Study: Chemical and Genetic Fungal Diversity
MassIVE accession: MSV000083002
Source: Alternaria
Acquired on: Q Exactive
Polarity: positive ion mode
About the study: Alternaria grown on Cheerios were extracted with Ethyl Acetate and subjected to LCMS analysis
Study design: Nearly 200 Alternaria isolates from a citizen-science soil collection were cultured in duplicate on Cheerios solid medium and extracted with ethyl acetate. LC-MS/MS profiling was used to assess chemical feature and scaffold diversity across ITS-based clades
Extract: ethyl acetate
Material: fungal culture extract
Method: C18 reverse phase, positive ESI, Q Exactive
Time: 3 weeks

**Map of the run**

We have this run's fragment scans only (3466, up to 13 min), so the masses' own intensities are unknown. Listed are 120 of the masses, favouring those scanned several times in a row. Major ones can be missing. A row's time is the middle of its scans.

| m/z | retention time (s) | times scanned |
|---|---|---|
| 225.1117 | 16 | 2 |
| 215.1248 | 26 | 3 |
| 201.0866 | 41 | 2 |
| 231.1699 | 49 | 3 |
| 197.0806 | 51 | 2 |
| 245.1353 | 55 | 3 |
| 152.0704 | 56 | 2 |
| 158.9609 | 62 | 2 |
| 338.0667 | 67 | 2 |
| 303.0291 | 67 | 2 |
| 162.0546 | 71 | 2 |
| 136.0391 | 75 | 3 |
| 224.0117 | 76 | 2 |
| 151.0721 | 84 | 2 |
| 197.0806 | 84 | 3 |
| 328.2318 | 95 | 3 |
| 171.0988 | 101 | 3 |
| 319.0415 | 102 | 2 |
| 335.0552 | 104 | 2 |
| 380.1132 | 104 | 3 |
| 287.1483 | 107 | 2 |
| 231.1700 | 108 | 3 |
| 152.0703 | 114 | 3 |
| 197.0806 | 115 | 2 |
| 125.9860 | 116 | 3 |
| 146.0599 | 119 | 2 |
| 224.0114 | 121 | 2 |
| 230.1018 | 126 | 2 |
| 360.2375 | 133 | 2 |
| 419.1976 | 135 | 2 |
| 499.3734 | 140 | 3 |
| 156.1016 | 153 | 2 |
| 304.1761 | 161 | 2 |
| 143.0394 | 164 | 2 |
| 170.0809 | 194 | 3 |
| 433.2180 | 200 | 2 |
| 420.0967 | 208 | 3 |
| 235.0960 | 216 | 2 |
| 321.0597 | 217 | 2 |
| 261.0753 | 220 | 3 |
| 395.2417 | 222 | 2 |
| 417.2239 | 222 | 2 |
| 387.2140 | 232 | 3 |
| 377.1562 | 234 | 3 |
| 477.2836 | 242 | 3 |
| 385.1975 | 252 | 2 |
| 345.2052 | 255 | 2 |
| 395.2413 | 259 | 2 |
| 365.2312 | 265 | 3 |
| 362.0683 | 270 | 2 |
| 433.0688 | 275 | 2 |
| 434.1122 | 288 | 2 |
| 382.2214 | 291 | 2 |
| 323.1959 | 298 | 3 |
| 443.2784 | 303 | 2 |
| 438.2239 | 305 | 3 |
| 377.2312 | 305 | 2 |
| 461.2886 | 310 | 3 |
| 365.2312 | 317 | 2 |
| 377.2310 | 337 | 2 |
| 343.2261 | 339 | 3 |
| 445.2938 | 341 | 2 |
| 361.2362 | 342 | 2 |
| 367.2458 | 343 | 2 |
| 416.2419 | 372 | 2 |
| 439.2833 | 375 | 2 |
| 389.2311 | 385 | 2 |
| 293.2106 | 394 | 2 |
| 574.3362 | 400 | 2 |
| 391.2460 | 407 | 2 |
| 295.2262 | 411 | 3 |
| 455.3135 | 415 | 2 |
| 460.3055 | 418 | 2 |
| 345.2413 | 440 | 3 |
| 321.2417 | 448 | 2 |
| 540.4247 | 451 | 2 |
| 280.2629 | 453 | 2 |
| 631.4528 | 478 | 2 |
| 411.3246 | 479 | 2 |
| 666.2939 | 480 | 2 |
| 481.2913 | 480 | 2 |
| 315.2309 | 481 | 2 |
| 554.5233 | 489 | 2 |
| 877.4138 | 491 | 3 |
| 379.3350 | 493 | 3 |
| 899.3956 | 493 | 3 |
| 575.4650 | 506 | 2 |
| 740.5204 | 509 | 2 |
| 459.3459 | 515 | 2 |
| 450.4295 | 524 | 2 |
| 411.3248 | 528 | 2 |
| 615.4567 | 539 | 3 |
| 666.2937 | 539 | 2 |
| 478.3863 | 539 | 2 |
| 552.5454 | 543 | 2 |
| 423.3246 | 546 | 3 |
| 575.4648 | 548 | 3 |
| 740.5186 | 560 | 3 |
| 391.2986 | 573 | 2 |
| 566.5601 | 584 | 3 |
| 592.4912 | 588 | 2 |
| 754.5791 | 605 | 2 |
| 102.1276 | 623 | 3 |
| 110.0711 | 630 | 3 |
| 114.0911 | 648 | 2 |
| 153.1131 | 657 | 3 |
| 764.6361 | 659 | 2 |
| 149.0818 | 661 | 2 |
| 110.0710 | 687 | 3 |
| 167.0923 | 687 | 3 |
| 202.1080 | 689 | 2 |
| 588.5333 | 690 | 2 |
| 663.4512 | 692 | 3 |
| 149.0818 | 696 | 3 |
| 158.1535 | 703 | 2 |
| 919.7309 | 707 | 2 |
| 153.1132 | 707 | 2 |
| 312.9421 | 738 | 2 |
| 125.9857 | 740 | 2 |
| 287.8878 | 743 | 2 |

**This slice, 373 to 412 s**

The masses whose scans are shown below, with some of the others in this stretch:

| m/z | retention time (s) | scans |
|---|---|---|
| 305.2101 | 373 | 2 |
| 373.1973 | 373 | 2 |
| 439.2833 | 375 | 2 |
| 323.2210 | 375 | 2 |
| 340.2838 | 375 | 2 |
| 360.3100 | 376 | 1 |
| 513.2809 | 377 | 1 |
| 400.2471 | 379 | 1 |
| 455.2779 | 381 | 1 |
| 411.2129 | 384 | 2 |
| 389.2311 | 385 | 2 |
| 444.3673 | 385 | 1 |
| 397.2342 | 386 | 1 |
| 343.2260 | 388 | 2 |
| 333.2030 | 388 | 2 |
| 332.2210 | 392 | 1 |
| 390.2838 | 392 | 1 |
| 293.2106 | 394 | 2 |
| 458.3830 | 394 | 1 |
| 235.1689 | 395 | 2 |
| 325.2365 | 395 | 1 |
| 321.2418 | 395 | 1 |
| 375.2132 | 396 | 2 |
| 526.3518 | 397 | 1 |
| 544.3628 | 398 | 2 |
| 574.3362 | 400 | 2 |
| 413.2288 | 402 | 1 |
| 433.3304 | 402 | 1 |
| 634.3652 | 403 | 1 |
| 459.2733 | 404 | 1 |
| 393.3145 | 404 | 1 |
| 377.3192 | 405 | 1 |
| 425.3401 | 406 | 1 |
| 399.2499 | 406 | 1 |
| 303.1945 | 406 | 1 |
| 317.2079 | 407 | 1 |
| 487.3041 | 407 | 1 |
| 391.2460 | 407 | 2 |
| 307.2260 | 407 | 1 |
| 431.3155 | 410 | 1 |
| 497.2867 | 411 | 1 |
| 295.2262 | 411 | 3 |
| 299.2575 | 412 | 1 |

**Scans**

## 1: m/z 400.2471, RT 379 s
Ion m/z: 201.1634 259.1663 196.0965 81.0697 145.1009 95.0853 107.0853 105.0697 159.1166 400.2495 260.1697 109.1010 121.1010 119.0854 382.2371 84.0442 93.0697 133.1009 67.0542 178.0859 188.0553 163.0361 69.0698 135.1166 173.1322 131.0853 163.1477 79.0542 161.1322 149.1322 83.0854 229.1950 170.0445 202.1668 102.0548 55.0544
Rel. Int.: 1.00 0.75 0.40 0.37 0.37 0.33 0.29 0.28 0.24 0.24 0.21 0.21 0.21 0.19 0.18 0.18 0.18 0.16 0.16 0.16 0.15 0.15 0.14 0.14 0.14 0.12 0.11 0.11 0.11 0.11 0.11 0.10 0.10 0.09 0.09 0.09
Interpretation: Likely formula C24H33NO4 ([M+H]+, ion C24H34NO4+).
Candidates for C24H33NO4 [M+H]+, with the chance of each:
0.19 Altersetin, CC=CC=CC1C=CC2CC(C)CCC2C1(C)C(O)=C1C(=O)NC(C(C)O)C1=O
0.12 CC=CC=CC1C=CC2CC(C)CCC2C1(C)C(O)=C1C(=O)C(CO)N(C)C1=O
0.69 something else

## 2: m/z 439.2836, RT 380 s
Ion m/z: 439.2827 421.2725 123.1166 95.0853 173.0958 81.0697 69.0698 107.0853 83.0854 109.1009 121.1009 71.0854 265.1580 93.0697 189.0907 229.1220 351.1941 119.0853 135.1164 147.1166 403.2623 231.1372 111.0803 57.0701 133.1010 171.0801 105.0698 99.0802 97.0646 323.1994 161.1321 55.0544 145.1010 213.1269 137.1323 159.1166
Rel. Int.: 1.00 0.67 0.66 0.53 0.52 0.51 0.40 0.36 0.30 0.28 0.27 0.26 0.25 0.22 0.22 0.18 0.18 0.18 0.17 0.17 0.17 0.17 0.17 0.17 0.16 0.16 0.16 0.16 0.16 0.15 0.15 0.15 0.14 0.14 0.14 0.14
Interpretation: The ion is C28H39O4+.

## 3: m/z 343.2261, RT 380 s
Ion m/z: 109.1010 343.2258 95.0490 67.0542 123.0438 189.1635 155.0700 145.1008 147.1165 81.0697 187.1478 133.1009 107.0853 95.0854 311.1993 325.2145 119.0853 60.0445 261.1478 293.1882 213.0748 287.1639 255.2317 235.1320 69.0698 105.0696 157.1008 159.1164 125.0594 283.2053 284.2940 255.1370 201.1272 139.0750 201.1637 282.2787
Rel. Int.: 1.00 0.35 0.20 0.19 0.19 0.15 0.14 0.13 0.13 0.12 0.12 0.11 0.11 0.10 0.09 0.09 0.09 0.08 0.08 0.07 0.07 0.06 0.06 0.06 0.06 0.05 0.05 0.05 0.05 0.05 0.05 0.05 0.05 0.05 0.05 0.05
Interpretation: The ion is C22H31O3+.

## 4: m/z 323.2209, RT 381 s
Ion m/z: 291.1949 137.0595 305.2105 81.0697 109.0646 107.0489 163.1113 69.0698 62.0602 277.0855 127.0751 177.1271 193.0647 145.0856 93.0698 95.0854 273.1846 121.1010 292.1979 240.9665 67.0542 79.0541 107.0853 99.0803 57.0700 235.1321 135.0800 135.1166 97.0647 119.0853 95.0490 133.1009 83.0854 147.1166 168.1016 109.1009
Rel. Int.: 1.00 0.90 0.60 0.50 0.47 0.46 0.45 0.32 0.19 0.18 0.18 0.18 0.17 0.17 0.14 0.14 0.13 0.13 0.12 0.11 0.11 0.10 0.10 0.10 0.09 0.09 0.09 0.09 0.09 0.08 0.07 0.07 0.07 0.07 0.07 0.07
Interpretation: The ion is C19H31O4+.

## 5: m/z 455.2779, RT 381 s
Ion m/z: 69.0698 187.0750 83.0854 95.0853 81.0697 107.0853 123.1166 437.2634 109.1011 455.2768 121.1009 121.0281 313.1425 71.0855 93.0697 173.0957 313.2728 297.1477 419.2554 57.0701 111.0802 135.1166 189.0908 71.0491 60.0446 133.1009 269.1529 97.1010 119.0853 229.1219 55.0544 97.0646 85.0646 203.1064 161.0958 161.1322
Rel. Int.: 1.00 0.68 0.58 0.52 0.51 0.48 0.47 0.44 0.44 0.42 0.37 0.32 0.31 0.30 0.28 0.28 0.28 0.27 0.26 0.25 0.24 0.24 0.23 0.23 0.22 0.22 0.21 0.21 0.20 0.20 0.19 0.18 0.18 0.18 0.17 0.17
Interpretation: Tentative composition C28H39O5+.

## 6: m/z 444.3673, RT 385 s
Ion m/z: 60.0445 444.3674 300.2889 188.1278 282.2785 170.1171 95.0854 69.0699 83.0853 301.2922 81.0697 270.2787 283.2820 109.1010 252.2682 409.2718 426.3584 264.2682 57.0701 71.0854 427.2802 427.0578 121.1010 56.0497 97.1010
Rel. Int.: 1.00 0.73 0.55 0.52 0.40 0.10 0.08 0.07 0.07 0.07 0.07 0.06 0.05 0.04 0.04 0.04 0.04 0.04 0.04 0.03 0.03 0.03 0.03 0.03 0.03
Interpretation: The ion is C25H50NO5+.

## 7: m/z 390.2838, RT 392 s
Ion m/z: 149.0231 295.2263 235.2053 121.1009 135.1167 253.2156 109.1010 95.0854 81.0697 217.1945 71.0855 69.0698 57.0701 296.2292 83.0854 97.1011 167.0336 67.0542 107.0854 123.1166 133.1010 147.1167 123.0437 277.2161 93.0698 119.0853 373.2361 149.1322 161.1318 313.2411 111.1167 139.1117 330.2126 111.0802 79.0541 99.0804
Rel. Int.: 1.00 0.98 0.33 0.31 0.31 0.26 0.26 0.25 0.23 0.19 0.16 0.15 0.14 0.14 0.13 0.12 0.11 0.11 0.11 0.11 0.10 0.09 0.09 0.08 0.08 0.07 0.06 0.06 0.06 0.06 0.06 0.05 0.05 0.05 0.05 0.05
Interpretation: Tentative composition C20H40NO6+. Another ion of the same compound would help confirm this.

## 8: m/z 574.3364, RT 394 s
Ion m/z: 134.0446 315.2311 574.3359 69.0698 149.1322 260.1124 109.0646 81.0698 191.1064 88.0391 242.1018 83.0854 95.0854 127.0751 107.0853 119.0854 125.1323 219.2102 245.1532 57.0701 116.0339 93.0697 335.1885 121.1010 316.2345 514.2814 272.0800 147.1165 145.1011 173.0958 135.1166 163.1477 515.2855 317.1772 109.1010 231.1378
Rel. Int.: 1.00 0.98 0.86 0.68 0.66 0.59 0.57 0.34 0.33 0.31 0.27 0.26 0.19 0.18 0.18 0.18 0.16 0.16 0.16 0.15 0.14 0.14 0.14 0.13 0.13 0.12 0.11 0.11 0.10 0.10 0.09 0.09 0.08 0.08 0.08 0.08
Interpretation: The ion is C32H48NO8+.

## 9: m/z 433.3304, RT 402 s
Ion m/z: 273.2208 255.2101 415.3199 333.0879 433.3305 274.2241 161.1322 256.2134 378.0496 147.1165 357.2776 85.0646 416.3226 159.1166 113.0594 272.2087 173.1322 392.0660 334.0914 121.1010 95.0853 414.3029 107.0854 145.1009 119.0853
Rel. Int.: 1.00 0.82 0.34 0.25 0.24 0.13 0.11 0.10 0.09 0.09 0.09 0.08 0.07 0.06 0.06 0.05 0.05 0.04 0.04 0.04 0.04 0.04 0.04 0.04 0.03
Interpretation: Likely formula C27H44O4 ([M+H]+, ion C27H45O4+).

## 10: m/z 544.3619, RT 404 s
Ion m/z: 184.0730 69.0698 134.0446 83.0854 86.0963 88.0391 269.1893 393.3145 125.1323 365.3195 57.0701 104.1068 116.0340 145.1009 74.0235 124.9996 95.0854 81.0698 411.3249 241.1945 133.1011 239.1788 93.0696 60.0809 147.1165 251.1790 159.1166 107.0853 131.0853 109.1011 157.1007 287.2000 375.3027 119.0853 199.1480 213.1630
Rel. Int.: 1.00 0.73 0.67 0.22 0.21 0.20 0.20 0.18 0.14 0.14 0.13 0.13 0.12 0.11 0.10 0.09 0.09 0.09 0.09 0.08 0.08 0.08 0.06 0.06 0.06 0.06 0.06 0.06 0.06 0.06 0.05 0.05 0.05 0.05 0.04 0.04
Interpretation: Formula only (level 4): ion C32H50NO6+; adduct uncertain.

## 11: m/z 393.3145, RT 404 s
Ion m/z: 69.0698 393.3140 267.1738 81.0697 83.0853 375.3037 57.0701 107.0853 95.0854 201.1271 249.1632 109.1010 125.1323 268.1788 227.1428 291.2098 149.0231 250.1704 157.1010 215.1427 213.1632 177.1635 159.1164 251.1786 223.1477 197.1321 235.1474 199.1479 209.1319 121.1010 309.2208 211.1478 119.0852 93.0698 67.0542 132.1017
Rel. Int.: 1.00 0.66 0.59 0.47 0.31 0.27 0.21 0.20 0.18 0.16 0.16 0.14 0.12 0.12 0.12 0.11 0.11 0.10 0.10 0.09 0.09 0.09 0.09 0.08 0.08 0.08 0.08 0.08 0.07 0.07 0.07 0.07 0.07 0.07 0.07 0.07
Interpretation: The ion is C28H41O+. Class: Steroids and steroid derivatives.

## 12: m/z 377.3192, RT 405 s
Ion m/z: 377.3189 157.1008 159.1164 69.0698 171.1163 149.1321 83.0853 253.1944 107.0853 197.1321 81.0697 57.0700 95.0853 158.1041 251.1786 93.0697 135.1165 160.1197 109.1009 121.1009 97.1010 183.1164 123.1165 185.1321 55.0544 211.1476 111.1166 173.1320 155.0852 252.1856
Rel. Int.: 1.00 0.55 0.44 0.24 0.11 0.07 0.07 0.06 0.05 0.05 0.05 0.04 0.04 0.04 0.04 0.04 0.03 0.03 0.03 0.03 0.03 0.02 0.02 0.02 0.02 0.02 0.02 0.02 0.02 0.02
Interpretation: The ion is C28H41+.
Candidates for C28H44O2 [M+H-2H2O]+, with the chance of each:
0.06 CC1=C(C=CC2=CCCC3(C)C2CCC3C(C)C=CC(C)C(C)C)CC(O)CC1O
0.05 CC(C)C(C)C=CC(C)C1CCC2C3=C(CCC21C)C1(C)CCC(O)CC1(O)C=C3 (in silico)
0.89 something else

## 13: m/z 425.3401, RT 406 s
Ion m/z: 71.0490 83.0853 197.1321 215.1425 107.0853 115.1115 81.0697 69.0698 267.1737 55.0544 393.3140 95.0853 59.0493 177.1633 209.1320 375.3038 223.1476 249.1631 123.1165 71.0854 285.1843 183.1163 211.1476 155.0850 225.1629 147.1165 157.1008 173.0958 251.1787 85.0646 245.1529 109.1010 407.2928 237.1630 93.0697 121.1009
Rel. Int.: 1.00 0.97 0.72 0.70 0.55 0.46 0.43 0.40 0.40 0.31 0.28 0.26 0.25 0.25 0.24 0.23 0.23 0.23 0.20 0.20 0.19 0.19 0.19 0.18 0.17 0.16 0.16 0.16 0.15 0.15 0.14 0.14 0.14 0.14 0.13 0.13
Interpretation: The ion is C29H45O2+. Class: Steroids and steroid derivatives.

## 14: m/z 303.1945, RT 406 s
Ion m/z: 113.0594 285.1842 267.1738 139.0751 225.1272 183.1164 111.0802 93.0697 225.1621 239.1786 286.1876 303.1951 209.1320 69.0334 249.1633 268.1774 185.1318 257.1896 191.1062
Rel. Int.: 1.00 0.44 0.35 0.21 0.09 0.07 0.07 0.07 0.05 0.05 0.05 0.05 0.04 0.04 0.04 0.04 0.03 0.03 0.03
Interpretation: The ion is C19H27O3+.

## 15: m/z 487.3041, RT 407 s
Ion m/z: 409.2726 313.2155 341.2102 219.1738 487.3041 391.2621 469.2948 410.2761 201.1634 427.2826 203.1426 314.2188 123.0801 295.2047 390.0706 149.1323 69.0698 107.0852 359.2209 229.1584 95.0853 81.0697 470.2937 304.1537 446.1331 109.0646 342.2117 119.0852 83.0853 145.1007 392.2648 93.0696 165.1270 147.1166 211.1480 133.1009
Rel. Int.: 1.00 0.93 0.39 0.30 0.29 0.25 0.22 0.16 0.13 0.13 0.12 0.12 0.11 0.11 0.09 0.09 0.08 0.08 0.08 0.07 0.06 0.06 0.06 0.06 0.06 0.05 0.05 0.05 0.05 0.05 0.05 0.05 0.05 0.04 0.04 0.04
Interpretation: The ion is C29H43O6+.

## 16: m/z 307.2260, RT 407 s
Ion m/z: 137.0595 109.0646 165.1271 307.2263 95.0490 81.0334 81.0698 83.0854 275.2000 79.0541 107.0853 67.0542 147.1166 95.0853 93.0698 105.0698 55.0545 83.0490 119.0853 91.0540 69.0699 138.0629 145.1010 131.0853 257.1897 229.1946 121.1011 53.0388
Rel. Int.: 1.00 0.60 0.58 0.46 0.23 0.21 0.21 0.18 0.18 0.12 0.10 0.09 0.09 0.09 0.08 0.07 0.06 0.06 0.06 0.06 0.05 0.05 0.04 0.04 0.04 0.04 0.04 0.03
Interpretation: The ion is C19H31O3+.

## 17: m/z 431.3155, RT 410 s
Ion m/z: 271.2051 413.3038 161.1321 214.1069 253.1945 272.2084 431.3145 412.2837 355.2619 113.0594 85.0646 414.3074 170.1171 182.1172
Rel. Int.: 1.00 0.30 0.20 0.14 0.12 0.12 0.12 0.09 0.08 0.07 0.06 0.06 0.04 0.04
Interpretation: Likely formula C27H42O4 ([M+H]+, ion C27H43O4+). Class: Steroids and steroid derivatives.

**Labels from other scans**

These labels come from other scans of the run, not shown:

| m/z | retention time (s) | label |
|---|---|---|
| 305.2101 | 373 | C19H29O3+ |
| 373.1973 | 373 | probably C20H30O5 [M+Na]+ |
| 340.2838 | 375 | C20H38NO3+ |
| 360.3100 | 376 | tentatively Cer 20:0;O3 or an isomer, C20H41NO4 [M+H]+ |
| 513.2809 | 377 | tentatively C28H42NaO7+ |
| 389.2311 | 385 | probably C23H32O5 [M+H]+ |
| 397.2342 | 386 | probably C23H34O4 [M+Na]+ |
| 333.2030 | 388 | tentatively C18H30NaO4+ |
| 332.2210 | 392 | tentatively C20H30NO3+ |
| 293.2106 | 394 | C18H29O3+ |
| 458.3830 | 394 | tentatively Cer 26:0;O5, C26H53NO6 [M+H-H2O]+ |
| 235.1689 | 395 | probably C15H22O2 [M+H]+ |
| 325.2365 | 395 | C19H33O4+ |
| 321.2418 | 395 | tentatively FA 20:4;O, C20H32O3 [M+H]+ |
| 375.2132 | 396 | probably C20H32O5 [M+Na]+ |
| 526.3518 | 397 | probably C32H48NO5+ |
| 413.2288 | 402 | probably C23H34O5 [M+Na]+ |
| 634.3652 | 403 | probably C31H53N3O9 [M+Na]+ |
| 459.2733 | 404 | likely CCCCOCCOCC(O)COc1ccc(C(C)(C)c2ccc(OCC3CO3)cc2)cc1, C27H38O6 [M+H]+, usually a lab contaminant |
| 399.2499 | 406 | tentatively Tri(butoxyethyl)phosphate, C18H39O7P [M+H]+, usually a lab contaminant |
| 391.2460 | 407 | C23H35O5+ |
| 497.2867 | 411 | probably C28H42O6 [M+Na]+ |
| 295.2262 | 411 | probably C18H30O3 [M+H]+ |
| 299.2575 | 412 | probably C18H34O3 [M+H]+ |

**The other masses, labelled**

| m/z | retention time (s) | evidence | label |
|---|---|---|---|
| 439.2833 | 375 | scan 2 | C28H39O4+ |
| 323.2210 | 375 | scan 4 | C19H31O4+ |
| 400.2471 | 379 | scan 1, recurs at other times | probably C24H33NO4 [M+H]+ (perhaps background, or a peak's tail) |
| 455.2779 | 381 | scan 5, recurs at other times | tentatively C28H39O5+ (perhaps background, or a peak's tail) |
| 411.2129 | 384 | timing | probably [M+Na]+ of the molecule that gives 389.2311 (C23H32O5) |
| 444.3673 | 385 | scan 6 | C25H50NO5+ |
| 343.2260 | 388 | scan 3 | C22H31O3+ |
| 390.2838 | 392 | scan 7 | tentatively C20H40NO6+ |
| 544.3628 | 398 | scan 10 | C32H50NO6+ |
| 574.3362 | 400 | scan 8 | C32H48NO8+ |
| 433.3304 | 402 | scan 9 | probably C27H44O4 [M+H]+ |
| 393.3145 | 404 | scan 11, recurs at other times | C28H41O+ (perhaps background, or a peak's tail) |
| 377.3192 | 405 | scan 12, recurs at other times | C28H41+ (perhaps background, or a peak's tail) |
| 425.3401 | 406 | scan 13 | C29H45O2+ |
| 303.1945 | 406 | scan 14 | C19H27O3+ |
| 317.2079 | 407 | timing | probably [M+Na]+ of the molecule that gives 295.2262 (C18H30O3) |
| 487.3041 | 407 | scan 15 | C29H43O6+ |
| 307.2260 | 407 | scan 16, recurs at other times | C19H31O3+ (perhaps background, or a peak's tail) |
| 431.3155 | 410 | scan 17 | probably C27H42O4 [M+H]+ |

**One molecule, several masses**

- At 385 s, 2 masses probably come from one molecule, C23H32O5: 389.2311 [M+H]+ and 411.2129 [M+Na]+.
- At 411 s, 2 masses probably come from one molecule, C18H30O3: 295.2262 [M+H]+ and 317.2079 [M+Na]+.